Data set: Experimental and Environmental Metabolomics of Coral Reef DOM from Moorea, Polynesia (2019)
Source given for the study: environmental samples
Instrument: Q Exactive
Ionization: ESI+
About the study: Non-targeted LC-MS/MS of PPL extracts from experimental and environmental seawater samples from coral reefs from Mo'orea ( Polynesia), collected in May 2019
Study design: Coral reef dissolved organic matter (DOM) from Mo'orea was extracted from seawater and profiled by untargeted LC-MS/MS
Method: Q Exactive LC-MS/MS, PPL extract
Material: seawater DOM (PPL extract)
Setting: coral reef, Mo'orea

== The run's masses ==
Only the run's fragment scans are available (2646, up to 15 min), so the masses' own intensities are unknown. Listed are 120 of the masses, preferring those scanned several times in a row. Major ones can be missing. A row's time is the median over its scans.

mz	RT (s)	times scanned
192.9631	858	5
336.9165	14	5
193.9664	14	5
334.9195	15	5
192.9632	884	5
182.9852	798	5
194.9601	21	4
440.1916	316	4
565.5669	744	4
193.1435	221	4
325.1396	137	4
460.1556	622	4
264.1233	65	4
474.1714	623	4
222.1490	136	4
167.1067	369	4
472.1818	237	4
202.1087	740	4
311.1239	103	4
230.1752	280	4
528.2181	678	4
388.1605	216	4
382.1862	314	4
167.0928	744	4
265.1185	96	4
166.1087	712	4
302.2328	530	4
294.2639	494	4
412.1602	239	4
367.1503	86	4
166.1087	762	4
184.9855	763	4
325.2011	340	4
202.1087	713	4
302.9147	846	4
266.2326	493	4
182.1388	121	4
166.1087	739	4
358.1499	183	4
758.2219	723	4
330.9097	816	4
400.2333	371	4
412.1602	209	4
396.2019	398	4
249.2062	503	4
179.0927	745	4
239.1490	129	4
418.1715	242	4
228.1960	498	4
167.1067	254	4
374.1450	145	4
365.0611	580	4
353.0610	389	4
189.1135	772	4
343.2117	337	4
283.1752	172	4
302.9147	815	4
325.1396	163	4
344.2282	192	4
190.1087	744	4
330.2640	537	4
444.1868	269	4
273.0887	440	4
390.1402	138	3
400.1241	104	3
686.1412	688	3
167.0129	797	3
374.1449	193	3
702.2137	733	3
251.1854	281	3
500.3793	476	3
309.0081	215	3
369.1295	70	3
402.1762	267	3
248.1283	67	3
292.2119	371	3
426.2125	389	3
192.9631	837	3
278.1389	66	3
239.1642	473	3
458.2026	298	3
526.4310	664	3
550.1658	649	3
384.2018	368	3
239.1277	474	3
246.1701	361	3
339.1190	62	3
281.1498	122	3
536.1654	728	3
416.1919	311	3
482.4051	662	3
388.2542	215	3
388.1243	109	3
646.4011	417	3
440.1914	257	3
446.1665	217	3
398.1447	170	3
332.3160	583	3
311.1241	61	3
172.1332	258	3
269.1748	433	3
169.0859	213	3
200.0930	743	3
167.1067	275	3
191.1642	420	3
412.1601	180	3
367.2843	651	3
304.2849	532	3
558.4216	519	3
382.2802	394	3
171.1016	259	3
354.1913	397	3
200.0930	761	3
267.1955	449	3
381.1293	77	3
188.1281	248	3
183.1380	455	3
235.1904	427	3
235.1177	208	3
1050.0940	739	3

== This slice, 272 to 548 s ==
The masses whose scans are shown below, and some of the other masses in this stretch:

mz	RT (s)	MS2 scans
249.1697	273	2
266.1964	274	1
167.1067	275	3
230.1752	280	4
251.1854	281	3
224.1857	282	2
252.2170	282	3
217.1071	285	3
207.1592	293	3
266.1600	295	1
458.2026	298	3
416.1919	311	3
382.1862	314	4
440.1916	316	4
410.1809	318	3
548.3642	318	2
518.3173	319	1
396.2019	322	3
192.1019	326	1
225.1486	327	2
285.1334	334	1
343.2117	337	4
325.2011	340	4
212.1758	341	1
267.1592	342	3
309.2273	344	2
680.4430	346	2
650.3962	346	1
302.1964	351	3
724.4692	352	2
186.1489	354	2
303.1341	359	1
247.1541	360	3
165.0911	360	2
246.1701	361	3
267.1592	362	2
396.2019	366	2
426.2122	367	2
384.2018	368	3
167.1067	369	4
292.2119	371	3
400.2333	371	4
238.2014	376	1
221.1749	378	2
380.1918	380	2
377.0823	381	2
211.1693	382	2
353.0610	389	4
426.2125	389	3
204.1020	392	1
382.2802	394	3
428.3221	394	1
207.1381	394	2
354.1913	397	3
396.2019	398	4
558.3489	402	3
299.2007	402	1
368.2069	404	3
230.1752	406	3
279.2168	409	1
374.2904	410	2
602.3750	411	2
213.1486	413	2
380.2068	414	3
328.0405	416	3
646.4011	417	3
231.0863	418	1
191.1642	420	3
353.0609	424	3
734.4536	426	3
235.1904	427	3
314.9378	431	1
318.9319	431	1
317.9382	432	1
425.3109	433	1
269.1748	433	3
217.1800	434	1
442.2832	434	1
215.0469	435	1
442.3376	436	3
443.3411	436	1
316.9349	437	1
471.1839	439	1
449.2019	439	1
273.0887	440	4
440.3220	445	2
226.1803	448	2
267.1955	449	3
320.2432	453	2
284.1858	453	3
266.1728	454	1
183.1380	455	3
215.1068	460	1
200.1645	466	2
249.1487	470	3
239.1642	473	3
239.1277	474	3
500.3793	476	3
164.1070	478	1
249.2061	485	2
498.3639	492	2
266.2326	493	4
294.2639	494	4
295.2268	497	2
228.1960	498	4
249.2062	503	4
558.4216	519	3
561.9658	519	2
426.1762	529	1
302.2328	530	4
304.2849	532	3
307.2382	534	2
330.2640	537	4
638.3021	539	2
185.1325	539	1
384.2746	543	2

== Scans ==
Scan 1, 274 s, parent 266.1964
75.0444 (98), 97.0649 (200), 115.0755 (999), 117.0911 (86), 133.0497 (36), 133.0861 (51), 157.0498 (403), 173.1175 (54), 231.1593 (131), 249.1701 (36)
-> Likely formula C12H24O5 ([M+NH4]+, ion C12H28NO5+).
Peaks: 231.1593 C12H23O4+ (H2O + NH3 lost); 173.1175 C9H17O3+; 133.0861 C6H13O3+ (C6H15NO2 lost); 117.0911 C6H13O2+ (C6H15NO3 lost); 115.0755 C6H11O2+; 97.0649 C6H9O+; 75.0444 C3H7O2+ (C9H21NO3 lost)

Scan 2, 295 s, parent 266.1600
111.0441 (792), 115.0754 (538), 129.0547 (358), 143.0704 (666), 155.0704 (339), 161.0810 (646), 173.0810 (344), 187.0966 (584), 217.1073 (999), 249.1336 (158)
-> Likely formula C11H20O6 ([M+NH4]+, ion C11H24NO6+).
Ranked candidates for C11H20O6 [M+NH4]+: 6-O-[2-(2-hydroxyethoxy)ethyl] 1-O-methyl hexanedioate, COC(=O)CCCCC(=O)OCCOCCO (in silico) (15%); O=C(O)CCCCCC(=O)OCCOCCO (in silico) (3%); something else (82%)
Peaks: 249.1336 C11H21O6+ (NH3 lost); 217.1073 C10H17O5+; 187.0966 C9H15O4+; 173.0810 C8H13O4+; 161.0810 C7H13O4+ (C4H11NO2 lost); 155.0704 C8H11O3+; 143.0704 C7H11O3+; 129.0547 C6H9O3+; 115.0754 C6H11O2+ (C5H13NO4 lost); 111.0441 C6H7O2+

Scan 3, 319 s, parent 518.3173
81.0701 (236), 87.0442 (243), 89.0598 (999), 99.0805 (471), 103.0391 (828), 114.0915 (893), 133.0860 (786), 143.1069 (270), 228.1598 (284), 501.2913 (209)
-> Best ion formula, uncertain: C22H48NO12+.
Peaks: 501.2913 C22H45O12+ (NH3 lost); 228.1598 C12H22NO3+; 143.1069 C8H15O2+; 133.0860 C6H13O3+; 114.0915 C6H12NO+; 103.0391 C4H7O3+; 99.0805 C6H11O+; 89.0598 C4H9O2+; 87.0442 C4H7O2+; 81.0701 C6H9+

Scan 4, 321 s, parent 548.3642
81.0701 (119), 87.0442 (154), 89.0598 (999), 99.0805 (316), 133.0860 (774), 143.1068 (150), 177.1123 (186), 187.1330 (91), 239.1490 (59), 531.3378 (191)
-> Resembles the [M+NH4]+ spectrum of undecaethylene glycol (OCCOCCOCCOCCOCCOCCOCCOCCOCCOCCOCCO, m/z 520.3328); the precursor differs by +C2H4. Ion C24H54NO12+, neutral C24H50O12. The scaffold is a hypothesis.
Peaks: 531.3378 C24H51O12+ (NH3 lost); 177.1123 C8H17O4+; 133.0860 C6H13O3+; 89.0598 C4H9O2+; 87.0442 C4H7O2+

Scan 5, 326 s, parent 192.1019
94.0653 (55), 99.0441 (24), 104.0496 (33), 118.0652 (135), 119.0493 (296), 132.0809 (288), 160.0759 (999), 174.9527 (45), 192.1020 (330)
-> The ion is C11H14NO2+.
Peaks: 192.1020 C11H14NO2+ (precursor); 160.0759 C10H10NO+ (CH4O lost); 132.0809 C9H10N+ (C2H4O2 lost); 119.0493 C8H7O+ (C3H7NO lost); 118.0652 C8H8N+ (C3H6O2 lost); 94.0653 C6H8N+ (C5H6O2 lost)

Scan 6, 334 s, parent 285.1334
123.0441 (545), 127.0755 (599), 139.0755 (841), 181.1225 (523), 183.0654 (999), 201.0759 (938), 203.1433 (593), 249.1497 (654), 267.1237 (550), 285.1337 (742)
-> Best ion formula, uncertain: C14H21O6+.
Peaks: 285.1337 C14H21O6+ (precursor); 267.1237 C14H19O5+ (H2O lost); 201.0759 C9H13O5+ (C5H8O lost); 183.0654 C9H11O4+ (C5H10O2 lost); 181.1225 C11H17O2+ (C3H4O4 lost); 139.0755 C8H11O2+ (C6H10O4 lost); 127.0755 C7H11O2+ (C7H10O4 lost); 123.0441 C7H7O2+ (C7H14O4 lost)

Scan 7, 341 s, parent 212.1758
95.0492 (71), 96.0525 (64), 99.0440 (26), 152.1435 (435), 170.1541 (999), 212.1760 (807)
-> Likely formula C11H21N3O ([M+H]+, ion C11H22N3O+).
Peaks: 212.1760 C11H22N3O+ (precursor); 170.1541 C10H20NO+ (CH2N2 lost); 152.1435 C10H18N+ (CH4N2O lost); 95.0492 C6H7O+ (C5H15N3 lost)

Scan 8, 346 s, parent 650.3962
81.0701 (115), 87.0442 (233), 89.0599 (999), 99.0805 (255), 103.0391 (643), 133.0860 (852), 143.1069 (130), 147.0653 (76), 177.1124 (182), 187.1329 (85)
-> Likely formula C28H56O15 ([M+NH4]+, ion C28H60NO15+).
Peaks: 187.1329 C10H19O3+; 177.1124 C8H17O4+; 147.0653 C6H11O4+; 143.1069 C8H15O2+; 133.0860 C6H13O3+; 103.0391 C4H7O3+; 99.0805 C6H11O+; 89.0599 C4H9O2+; 87.0442 C4H7O2+; 81.0701 C6H9+

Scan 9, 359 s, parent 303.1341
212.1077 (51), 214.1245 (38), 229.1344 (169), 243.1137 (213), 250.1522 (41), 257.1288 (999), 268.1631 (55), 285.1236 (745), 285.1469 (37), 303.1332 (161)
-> The ion is C16H19N2O4+.
Peaks: 303.1332 C16H19N2O4+ (precursor); 285.1236 C16H17N2O3+ (H2O lost); 257.1288 C15H17N2O2+ (CH2O2 lost); 243.1137 C14H15N2O2+ (C2H4O2 lost); 229.1344 C14H17N2O+ (C2H2O3 lost); 212.1077 C14H14NO+ (C2H5NO3 lost)

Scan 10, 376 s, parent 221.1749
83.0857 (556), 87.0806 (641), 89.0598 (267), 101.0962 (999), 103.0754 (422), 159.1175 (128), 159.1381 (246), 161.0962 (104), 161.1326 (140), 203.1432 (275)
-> Likely formula C11H24O4 ([M+H]+, ion C11H25O4+).
Peaks: 159.1381 C9H19O2+ (C2H6O2 lost); 103.0754 C5H11O2+ (C6H14O2 lost); 101.0962 C6H13O+ (C5H12O3 lost); 89.0598 C4H9O2+ (C7H16O2 lost); 87.0806 C5H11O+ (C6H14O3 lost); 83.0857 C6H11+

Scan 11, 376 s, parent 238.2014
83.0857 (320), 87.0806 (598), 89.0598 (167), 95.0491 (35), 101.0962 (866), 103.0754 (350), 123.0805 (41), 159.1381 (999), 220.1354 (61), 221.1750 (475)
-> Comes out with scan 10, and the two masses fit one molecule, C11H24O4, as [M+H]+ there and [M+NH4]+ here. So this ion is probably C11H28NO4+.
Peaks: 221.1750 C11H25O4+ (NH3 lost); 159.1381 C9H19O2+; 123.0805 C8H11O+; 103.0754 C5H11O2+; 101.0962 C6H13O+; 89.0598 C4H9O2+; 87.0806 C5H11O+; 83.0857 C6H11+

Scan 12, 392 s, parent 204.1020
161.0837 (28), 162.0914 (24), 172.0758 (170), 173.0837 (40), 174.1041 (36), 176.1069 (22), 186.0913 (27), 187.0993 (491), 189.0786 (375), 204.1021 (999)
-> The ion is C12H14NO2+.
Peaks: 204.1021 C12H14NO2+ (precursor); 189.0786 C11H11NO2+•; 187.0993 C12H13NO+•; 186.0913 C12H12NO+ (H2O lost); 176.1069 C11H14NO+ (CO lost); 172.0758 C11H10NO+ (CH4O lost); 162.0914 C10H12NO+ (C2H2O lost)

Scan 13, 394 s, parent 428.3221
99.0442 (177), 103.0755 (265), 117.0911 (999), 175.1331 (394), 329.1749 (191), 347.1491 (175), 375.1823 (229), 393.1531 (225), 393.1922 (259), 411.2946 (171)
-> Likely formula C20H42O8 ([M+NH4]+, ion C20H46NO8+).
Peaks: 411.2946 C20H43O8+ (NH3 lost); 175.1331 C9H19O3+; 117.0911 C6H13O2+; 103.0755 C5H11O2+; 99.0442 C5H7O2+

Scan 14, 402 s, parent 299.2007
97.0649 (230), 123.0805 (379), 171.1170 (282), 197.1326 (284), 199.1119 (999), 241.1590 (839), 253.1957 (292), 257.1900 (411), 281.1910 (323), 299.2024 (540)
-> The ion is C20H27O2+.
Peaks: 299.2024 C20H27O2+ (precursor); 281.1910 C20H25O+ (H2O lost); 257.1900 C18H25O+ (C2H2O lost); 253.1957 C19H25+ (CH2O2 lost); 241.1590 C17H21O+ (C3H6O lost); 199.1119 C14H15O+ (C6H12O lost); 197.1326 C15H17+ (C5H10O2 lost); 171.1170 C13H15+ (C7H12O2 lost); 123.0805 C8H11O+ (C12H16O lost); 97.0649 C6H9O+

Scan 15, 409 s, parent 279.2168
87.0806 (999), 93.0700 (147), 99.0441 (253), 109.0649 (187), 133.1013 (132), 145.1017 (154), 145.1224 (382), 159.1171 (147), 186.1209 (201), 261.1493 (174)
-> Likely formula C14H30O5 ([M+H]+, ion C14H31O5+).
Ranked candidates for C14H30O5 [M+H]+: CCOCC(C)OCC(C)OCC(C)OCC(C)O (12%); 2-[2-[2-(2-ethoxypropoxy)propoxy]propoxy]propan-1-ol, CCOC(C)COC(C)COC(C)COC(C)CO (10%); something else (78%)
Peaks: 145.1224 C8H17O2+ (C6H14O3 lost); 145.1017 C11H13+; 133.1013 C10H13+; 109.0649 C7H9O+; 99.0441 C5H7O2+; 93.0700 C7H9+; 87.0806 C5H11O+ (C9H20O4 lost)

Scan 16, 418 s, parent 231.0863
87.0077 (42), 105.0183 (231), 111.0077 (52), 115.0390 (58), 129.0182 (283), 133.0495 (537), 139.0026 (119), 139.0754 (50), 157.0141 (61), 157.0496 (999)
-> Likely formula C10H14O6 ([M+H]+, ion C10H15O6+).
Ranked candidates: 5-ethoxy-3-ethoxycarbonyl-3-hydroxy-5-oxopentanoic acid, CCOC(=O)CC(O)(CC(=O)O)C(=O)OCC as [M+H-H2O]+ (7%); CCOC(=O)CC(=O)CC(=O)C(=O)OCC as [M+H]+ (in silico) (6%); CCOC(=O)CC(O)(CC(=O)OCC)C(=O)O as [M+H-H2O]+ (5%); something else (82%)
Peaks: 157.0496 C7H9O4+ (C3H6O2 lost); 157.0141 C6H5O5+ (C4H10O lost); 139.0754 C8H11O2+ (C2H4O4 lost); 133.0495 C5H9O4+ (C5H6O2 lost); 129.0182 C5H5O4+ (C5H10O2 lost); 115.0390 C5H7O3+ (C5H8O3 lost); 111.0077 C5H3O3+ (C5H12O3 lost); 105.0183 C3H5O4+ (C7H10O2 lost); 87.0077 C3H3O3+ (C7H12O3 lost)

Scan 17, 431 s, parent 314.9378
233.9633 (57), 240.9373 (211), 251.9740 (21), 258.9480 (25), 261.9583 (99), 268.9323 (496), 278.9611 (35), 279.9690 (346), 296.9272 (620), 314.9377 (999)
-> Likely formula C13H5Cl3O3 ([M+H]+, ion C13H6Cl3O3+).
Peaks: 314.9377 C13H6Cl3O3+ (precursor); 296.9272 C13H4Cl3O2+ (H2O lost); 279.9690 C13H6Cl2O3+•; 278.9611 C13H5Cl2O3+ (HCl lost); 268.9323 C12H4Cl3O+ (CH2O2 lost); 258.9480 C11H6Cl3O+ (C2O2 lost); 240.9373 C11H4Cl3+ (C2H2O3 lost)

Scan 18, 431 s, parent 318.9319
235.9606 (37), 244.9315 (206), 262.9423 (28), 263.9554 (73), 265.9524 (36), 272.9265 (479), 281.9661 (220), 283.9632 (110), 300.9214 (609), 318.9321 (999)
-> Mass differences fit H2O to 300.9214, CH2O2 to 272.9265, C2H2O3 to 244.9315.

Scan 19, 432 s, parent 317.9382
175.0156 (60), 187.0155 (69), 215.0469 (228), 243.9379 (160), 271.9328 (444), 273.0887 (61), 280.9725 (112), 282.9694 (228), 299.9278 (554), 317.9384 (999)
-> Mass differences fit H2O to 299.9278, CH2O2 to 271.9328, C2H2O3 to 243.9379.

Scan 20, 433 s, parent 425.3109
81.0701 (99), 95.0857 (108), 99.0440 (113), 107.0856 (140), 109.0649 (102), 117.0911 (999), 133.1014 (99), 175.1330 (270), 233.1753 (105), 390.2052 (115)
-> [M+H]+ of C21H44O8; probably PPG (7), CC(O)COC(C)COC(C)COC(C)COC(C)COC(C)COC(C)CO or a near isomer. Class: Organooxygen compounds.
Ranked candidates for C21H44O8 [M+H]+: PPG (7), CC(O)COC(C)COC(C)COC(C)COC(C)COC(C)COC(C)CO (33%); something else (67%)
Peaks: 233.1753 C12H25O4+ (C9H20O4 lost); 175.1330 C9H19O3+; 133.1014 C10H13+; 117.0911 C6H13O2+; 109.0649 C7H9O+; 107.0856 C8H11+; 99.0440 C5H7O2+; 95.0857 C7H11+; 81.0701 C6H9+

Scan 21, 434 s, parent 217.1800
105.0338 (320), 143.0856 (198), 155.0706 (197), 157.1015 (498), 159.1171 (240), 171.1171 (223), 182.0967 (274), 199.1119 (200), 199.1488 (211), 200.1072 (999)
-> Likely formula C12H24O3 ([M+H]+, ion C12H25O3+). Some main peaks are unassigned, so the spectrum may be mixed.

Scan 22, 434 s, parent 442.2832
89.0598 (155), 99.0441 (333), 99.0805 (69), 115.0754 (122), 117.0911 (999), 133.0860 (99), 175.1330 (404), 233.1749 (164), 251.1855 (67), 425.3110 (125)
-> Best ion formula, uncertain: C20H44NO7S+. Another ion of the same compound would help confirm this.
Peaks: 251.1855 C12H27O5+ (C8H17NO2S lost); 233.1749 C12H25O4+; 175.1330 C9H19O3+; 133.0860 C6H13O3+; 117.0911 C6H13O2+; 115.0754 C6H11O2+; 99.0805 C6H11O+; 99.0441 C5H7O2+; 89.0598 C4H9O2+

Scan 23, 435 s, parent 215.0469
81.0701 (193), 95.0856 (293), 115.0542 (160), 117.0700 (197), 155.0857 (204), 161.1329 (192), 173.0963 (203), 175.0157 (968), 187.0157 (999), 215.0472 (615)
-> Likely formula C9H11O4P ([M+H]+, ion C9H12O4P+).
Peaks: 215.0472 C9H12O4P+ (precursor); 187.0157 C7H8O4P+ (C2H4 lost); 175.0157 C6H8O4P+ (C3H4 lost); 117.0700 C9H9+ (H3PO4 lost); 115.0542 C9H7+; 95.0856 C7H11+ (C2HO4P lost); 81.0701 C6H9+ (C3H3O4P lost)

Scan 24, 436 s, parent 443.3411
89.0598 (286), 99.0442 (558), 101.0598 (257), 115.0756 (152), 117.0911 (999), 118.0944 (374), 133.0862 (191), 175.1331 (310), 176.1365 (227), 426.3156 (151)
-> Tentatively PPG (7), CC(O)COC(C)COC(C)COC(C)COC(C)COC(C)COC(C)CO or a related isomer (C21H44O8, [M+NH4]+). What was isolated is the M+1 isotope of that ion.

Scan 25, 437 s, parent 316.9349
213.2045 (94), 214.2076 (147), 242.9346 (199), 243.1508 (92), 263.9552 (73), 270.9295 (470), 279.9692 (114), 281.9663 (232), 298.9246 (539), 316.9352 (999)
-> Mass differences fit H2O to 298.9246, CH2O2 to 270.9295, C2H2O3 to 242.9346. Ranked ion formulas (unconfirmed): C9H12BrCl2O3+ 0.15.

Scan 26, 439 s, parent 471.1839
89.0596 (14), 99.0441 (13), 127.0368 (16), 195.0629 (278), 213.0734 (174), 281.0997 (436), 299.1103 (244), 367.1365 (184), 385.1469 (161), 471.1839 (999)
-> Likely CC(O)CC(=O)OC(C)CC(=O)OC(C)CC(=O)OC(C)CC(=O)OC(C)CC(=O)O (C20H32O11, [M+Na]+). Class: Carboxylic acids and derivatives.
Ranked candidates for C20H32O11 [M+Na]+: CC(O)CC(=O)OC(C)CC(=O)OC(C)CC(=O)OC(C)CC(=O)OC(C)CC(=O)O (78%); something else (22%)
Peaks: 471.1839 C20H32NaO11+ (precursor); 385.1469 C16H26NaO9+ (C4H6O2 lost); 367.1365 C16H24NaO8+ (C4H8O3 lost); 299.1103 C12H20NaO7+ (C8H12O4 lost); 281.0997 C12H18NaO6+ (C8H14O5 lost); 213.0734 C8H14NaO5+; 195.0629 C8H12NaO4+

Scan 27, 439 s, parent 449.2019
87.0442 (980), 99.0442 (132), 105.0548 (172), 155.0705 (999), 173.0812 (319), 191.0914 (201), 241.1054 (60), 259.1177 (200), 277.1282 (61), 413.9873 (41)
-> Elutes with scan 26, and the two masses fit one molecule, C20H32O11, as [M+Na]+ there and [M+H]+ here. The ion is then C20H33O11+.
Peaks: 277.1282 C12H21O7+ (C8H12O4 lost); 259.1177 C12H19O6+ (C8H14O5 lost); 191.0914 C8H15O5+; 173.0812 C8H13O4+; 155.0705 C8H11O3+; 105.0548 C4H9O3+; 99.0442 C5H7O2+; 87.0442 C4H7O2+

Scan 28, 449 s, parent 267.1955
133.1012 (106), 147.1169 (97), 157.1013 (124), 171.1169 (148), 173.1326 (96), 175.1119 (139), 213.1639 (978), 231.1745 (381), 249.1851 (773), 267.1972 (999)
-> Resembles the [M+H-H2O]+ spectrum of aphidicolin (CC1(CO)C(O)CCC2(C)C1CCC1CC3CC12CCC3(O)CO, m/z 321.2424); the precursor differs by -C4H6. That gives C16H27O3+. The formula is firmer than the structure.
Peaks: 267.1972 C16H27O3+ (precursor); 249.1851 C16H25O2+ (H2O lost); 231.1745 C16H23O+ (2 H2O lost); 213.1639 C16H21+ (3 H2O lost); 173.1326 C13H17+; 171.1169 C13H15+; 147.1169 C11H15+ (C5H12O3 lost); 133.1012 C10H13+ (C6H14O3 lost)

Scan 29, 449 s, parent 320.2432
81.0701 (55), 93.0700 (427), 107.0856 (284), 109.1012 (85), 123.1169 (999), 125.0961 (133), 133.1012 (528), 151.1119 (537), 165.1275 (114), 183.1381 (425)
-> Likely formula C16H30O5 ([M+NH4]+, ion C16H34NO5+).
Peaks: 165.1275 C11H17O+; 151.1119 C10H15O+; 133.1012 C10H13+; 125.0961 C8H13O+; 123.1169 C9H15+; 109.1012 C8H13+; 107.0856 C8H11+; 93.0700 C7H9+; 81.0701 C6H9+

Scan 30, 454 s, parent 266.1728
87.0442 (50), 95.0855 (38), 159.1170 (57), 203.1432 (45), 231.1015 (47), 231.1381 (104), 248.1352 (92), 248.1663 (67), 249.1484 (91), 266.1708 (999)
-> Fragments with one fitting formula: 95.0855 C7H11+, 87.0442 C4H7O2+.

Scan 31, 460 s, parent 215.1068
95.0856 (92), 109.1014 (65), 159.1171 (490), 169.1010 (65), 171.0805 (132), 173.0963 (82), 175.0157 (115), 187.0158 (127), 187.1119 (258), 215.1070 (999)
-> The ion is C14H15O2+.
Peaks: 215.1070 C14H15O2+ (precursor); 187.1119 C13H15O+ (CO lost); 173.0963 C12H13O+ (C2H2O lost); 171.0805 C12H11O+ (C2H4O lost); 169.1010 C13H13+ (CH2O2 lost); 159.1171 C12H15+ (C2O2 lost); 95.0856 C7H11+ (C7H4O2 lost)

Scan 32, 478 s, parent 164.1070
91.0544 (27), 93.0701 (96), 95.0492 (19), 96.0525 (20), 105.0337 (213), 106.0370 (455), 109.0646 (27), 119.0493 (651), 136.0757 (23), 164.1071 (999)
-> The ion is C10H14NO+. Class: Benzene and substituted derivatives.
Peaks: 164.1071 C10H14NO+ (precursor); 119.0493 C8H7O+ (C2H7N lost); 109.0646 C7H9O+ (C3H5N lost); 105.0337 C7H5O+ (C3H9N lost); 93.0701 C7H9+ (C3H5NO lost); 91.0544 C7H7+ (C3H7NO lost)

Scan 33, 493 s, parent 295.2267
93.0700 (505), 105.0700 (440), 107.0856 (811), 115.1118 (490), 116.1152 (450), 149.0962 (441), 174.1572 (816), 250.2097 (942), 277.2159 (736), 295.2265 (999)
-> Likely formula C18H30O3 ([M+H]+, ion C18H31O3+).
Peaks: 295.2265 C18H31O3+ (precursor); 277.2159 C18H29O2+ (H2O lost); 149.0962 C10H13O+ (C8H18O2 lost); 115.1118 C7H15O+ (C11H16O2 lost); 107.0856 C8H11+ (C10H20O3 lost); 105.0700 C8H9+ (C10H22O3 lost); 93.0700 C7H9+

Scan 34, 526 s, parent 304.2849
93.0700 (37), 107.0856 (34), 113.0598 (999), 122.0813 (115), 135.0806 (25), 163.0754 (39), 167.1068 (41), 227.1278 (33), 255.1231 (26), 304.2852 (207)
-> Best ion formula, uncertain: C17H38NO3+.
Ranked candidates for C17H37NO3 [M+H]+: N,N-bis(2-hydroxyethyl)tridecan-1-amine oxide, CCCCCCCCCCCCC[N+]([O-])(CCO)CCO (44%); something else (56%)
Peaks: 304.2852 C17H38NO3+ (precursor); 122.0813 C4H12NO3+ (C13H26 lost); 113.0598 C6H9O2+

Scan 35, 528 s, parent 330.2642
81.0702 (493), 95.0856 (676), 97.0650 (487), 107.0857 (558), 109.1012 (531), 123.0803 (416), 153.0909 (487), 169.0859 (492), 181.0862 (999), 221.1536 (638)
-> Likely formula C18H32O4 ([M+NH4]+, ion C18H36NO4+).
Peaks: 181.0862 C10H13O3+; 169.0859 C9H13O3+; 153.0909 C9H13O2+; 123.0803 C8H11O+; 109.1012 C8H13+; 107.0857 C8H11+; 97.0650 C6H9O+; 95.0856 C7H11+; 81.0702 C6H9+

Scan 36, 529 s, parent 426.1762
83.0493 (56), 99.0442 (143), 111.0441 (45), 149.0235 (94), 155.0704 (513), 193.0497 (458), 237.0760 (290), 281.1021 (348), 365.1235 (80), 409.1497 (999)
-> Likely formula C20H24O9 ([M+NH4]+, ion C20H28NO9+).
Ranked candidates for C20H24O9 [M+NH4]+: O=C1CCCCC(=O)OCCOC(=O)c2cccc(c2)C(=O)OCCOCCO1 (10%); O=C1CCCCC(=O)OCCOC(=O)c2ccccc2C(=O)OCCOCCO1 (5%); something else (85%)
Peaks: 409.1497 C20H25O9+ (NH3 lost); 365.1235 C18H21O8+ (C2H7NO lost); 281.1021 C14H17O6+ (C6H11NO3 lost); 237.0760 C12H13O5+ (C8H15NO4 lost); 193.0497 C10H9O4+; 155.0704 C8H11O3+; 149.0235 C8H5O3+; 111.0441 C6H7O2+; 99.0442 C5H7O2+; 83.0493 C5H7O+

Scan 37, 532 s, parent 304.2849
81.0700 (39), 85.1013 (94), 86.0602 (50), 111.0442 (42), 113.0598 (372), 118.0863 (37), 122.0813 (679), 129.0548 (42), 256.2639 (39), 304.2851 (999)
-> Best ion formula, uncertain: C17H38NO3+.
Ranked candidates for C17H37NO3 [M+H]+: N,N-bis(2-hydroxyethyl)tridecan-1-amine oxide, CCCCCCCCCCCCC[N+]([O-])(CCO)CCO (44%); something else (56%)
Peaks: 304.2851 C17H38NO3+ (precursor); 256.2639 C16H34NO+ (CH4O2 lost); 122.0813 C4H12NO3+ (C13H26 lost); 118.0863 C5H12NO2+ (C12H26O lost); 113.0598 C6H9O2+; 86.0602 C4H8NO+; 85.1013 C6H13+; 81.0700 C6H9+

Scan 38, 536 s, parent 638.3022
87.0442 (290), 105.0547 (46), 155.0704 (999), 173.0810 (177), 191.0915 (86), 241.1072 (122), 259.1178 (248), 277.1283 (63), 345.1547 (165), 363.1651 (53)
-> Likely CC(O)CC(=O)OC(C)CC(=O)OC(C)CC(=O)OC(C)CC(=O)OC(C)CC(=O)OC(C)CC(=O)OC(C)CC(=O)O (C28H44O15, [M+NH4]+). Class: Carboxylic acids and derivatives.
Ranked candidates for C28H44O15 [M+NH4]+: CC(O)CC(=O)OC(C)CC(=O)OC(C)CC(=O)OC(C)CC(=O)OC(C)CC(=O)OC(C)CC(=O)OC(C)CC(=O)O (75%); something else (25%)
Peaks: 363.1651 C16H27O9+; 345.1547 C16H25O8+; 277.1283 C12H21O7+; 259.1178 C12H19O6+; 241.1072 C12H17O5+; 191.0915 C8H15O5+; 173.0810 C8H13O4+; 155.0704 C8H11O3+; 105.0547 C4H9O3+; 87.0442 C4H7O2+

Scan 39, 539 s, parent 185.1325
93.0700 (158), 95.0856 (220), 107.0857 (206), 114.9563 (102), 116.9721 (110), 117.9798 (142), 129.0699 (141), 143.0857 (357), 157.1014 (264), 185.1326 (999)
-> Best ion formula, uncertain: C14H17+.
Peaks: 185.1326 C14H17+ (precursor); 157.1014 C12H13+ (C2H4 lost); 143.0857 C11H11+ (C3H6 lost); 129.0699 C10H9+ (C4H8 lost); 107.0857 C8H11+ (C6H6 lost); 95.0856 C7H11+ (C7H6 lost); 93.0700 C7H9+ (C7H8 lost)

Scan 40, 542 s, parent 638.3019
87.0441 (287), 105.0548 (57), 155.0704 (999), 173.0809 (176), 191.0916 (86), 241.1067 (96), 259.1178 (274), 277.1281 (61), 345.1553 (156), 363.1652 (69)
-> Likely CC(O)CC(=O)OC(C)CC(=O)OC(C)CC(=O)OC(C)CC(=O)OC(C)CC(=O)OC(C)CC(=O)OC(C)CC(=O)O (C28H44O15, [M+NH4]+). Class: Carboxylic acids and derivatives.
Ranked candidates for C28H44O15 [M+NH4]+: CC(O)CC(=O)OC(C)CC(=O)OC(C)CC(=O)OC(C)CC(=O)OC(C)CC(=O)OC(C)CC(=O)OC(C)CC(=O)O (73%); something else (27%)
Peaks: 363.1652 C16H27O9+; 345.1553 C16H25O8+; 277.1281 C12H21O7+; 259.1178 C12H19O6+; 241.1067 C12H17O5+; 191.0916 C8H15O5+; 173.0809 C8H13O4+; 155.0704 C8H11O3+; 105.0548 C4H9O3+; 87.0441 C4H7O2+

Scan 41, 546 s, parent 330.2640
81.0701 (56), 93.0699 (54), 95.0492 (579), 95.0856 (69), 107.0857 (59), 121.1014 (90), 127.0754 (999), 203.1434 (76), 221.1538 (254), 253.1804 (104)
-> Likely formula C18H32O4 ([M+NH4]+, ion C18H36NO4+).
Peaks: 253.1804 C15H25O3+; 127.0754 C7H11O2+; 121.1014 C9H13+; 107.0857 C8H11+; 95.0856 C7H11+; 95.0492 C6H7O+; 93.0699 C7H9+; 81.0701 C6H9+

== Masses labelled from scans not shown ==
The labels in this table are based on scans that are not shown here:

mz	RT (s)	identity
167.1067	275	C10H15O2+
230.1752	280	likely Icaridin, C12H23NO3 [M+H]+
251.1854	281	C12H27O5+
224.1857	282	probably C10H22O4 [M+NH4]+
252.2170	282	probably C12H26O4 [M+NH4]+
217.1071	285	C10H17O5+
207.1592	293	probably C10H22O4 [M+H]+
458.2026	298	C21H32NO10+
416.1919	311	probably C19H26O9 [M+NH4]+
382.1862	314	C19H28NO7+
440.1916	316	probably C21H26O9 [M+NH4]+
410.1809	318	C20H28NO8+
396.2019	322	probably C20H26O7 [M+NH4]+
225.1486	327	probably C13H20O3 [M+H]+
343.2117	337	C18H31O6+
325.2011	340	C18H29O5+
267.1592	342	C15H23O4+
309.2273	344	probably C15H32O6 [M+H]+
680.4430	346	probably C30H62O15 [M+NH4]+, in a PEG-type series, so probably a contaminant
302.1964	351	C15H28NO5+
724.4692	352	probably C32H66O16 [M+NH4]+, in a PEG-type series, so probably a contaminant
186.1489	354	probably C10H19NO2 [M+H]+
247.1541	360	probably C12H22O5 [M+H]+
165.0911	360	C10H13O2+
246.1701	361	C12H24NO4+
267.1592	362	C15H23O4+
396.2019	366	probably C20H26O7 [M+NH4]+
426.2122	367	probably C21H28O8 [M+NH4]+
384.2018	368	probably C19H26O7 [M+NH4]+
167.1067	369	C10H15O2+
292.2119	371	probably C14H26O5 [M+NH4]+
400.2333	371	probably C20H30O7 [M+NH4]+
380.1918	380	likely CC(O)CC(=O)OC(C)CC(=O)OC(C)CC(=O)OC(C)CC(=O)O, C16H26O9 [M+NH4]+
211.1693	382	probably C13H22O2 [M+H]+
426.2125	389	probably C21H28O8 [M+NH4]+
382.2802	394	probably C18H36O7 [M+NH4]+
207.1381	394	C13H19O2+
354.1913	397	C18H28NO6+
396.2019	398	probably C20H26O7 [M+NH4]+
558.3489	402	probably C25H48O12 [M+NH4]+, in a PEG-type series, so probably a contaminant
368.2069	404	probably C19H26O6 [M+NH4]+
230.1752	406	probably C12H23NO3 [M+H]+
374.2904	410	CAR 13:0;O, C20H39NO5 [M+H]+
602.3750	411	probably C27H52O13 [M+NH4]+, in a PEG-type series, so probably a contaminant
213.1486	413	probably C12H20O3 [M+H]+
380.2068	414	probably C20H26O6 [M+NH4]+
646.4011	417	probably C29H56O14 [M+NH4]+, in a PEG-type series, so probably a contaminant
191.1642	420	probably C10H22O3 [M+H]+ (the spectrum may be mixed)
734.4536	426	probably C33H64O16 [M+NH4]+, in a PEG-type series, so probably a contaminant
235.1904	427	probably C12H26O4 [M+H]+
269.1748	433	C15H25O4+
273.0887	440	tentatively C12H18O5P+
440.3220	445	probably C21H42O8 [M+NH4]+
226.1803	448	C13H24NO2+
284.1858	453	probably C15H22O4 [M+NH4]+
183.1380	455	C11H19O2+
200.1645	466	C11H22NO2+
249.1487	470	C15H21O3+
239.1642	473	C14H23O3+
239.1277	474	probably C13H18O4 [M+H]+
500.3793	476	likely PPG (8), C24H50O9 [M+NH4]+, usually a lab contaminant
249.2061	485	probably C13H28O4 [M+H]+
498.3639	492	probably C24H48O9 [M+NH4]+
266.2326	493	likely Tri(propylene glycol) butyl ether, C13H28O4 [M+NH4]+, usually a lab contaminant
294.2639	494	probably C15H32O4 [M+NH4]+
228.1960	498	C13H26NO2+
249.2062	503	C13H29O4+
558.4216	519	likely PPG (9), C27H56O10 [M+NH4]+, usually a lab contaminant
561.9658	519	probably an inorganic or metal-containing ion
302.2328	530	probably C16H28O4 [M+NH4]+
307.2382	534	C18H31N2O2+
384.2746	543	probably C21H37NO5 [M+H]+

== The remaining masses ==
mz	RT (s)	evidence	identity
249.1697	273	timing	probably [M+H]+ of the molecule that gives 266.1964 (C12H24O5)
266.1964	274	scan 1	probably C12H24O5 [M+NH4]+
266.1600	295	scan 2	probably C11H20O6 [M+NH4]+
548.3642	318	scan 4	probably C24H50O12 [M+NH4]+, in a PEG-type series, so probably a contaminant
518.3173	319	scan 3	tentatively C22H48NO12+
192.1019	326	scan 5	C11H14NO2+
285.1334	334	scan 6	tentatively C14H21O6+
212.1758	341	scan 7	probably C11H21N3O [M+H]+
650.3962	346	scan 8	probably C28H56O15 [M+NH4]+
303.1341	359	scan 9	C16H19N2O4+
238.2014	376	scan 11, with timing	probably [M+NH4]+ of the molecule that gives 221.1749 (C11H24O4)
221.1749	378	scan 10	probably C11H24O4 [M+H]+
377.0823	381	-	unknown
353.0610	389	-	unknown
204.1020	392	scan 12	C12H14NO2+
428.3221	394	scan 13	probably C20H42O8 [M+NH4]+
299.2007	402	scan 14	C20H27O2+
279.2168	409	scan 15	probably C14H30O5 [M+H]+
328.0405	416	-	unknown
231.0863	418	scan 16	probably C10H14O6 [M+H]+
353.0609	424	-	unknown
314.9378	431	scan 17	probably C13H5Cl3O3 [M+H]+
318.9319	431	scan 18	unknown
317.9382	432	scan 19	unknown
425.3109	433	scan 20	likely PPG (7) or an isomer, C21H44O8 [M+H]+, usually a lab contaminant
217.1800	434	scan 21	probably C12H24O3 [M+H]+ (the spectrum may be mixed)
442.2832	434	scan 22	tentatively C20H44NO7S+
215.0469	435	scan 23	probably C9H11O4P [M+H]+
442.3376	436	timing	probably [M+NH4]+ of the molecule that gives 425.3109 (likely PPG (7) or an isomer), usually a lab contaminant
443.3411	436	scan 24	perhaps an isotope peak of C21H48NO8+
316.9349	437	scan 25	unknown
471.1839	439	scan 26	likely CC(O)CC(=O)OC(C)CC(=O)OC(C)CC(=O)OC(C)CC(=O)OC(C)CC(=O)O, C20H32O11 [M+Na]+
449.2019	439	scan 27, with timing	probably [M+H]+ of the molecule that gives 471.1839 (C20H32O11)
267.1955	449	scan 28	C16H27O3+
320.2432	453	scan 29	probably C16H30O5 [M+NH4]+
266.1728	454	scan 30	unknown
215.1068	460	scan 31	C14H15O2+
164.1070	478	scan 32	C10H14NO+
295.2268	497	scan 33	probably C18H30O3 [M+H]+
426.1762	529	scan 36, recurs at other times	probably C20H24O9 [M+NH4]+ (perhaps background, or a peak's tail)
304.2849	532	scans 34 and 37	tentatively C17H38NO3+
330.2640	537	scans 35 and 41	probably C18H32O4 [M+NH4]+
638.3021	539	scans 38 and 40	likely CC(O)CC(=O)OC(C)CC(=O)OC(C)CC(=O)OC(C)CC(=O)OC(C)CC(=O)OC(C)CC(=O)OC(C)CC(=O)O, C28H44O15 [M+NH4]+, usually a lab contaminant
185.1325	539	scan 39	tentatively C14H17+

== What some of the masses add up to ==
- At 274 s, 2 masses probably come from one molecule, C12H24O5: 266.1964 [M+NH4]+ and 249.1697 [M+H]+.
- At 378 s, 2 masses probably come from one molecule, C11H24O4: 221.1749 [M+H]+ and 238.2014 [M+NH4]+.
- At 433 s, 2 masses probably come from one molecule, likely PPG (7) or an isomer (C21H44O8), usually a lab contaminant: 425.3109 [M+H]+ and 442.3376 [M+NH4]+.
- At 439 s, 2 masses probably come from one molecule, likely CC(O)CC(=O)OC(C)CC(=O)OC(C)CC(=O)OC(C)CC(=O)OC(C)CC(=O)O (C20H32O11): 471.1839 [M+Na]+ and 449.2019 [M+H]+.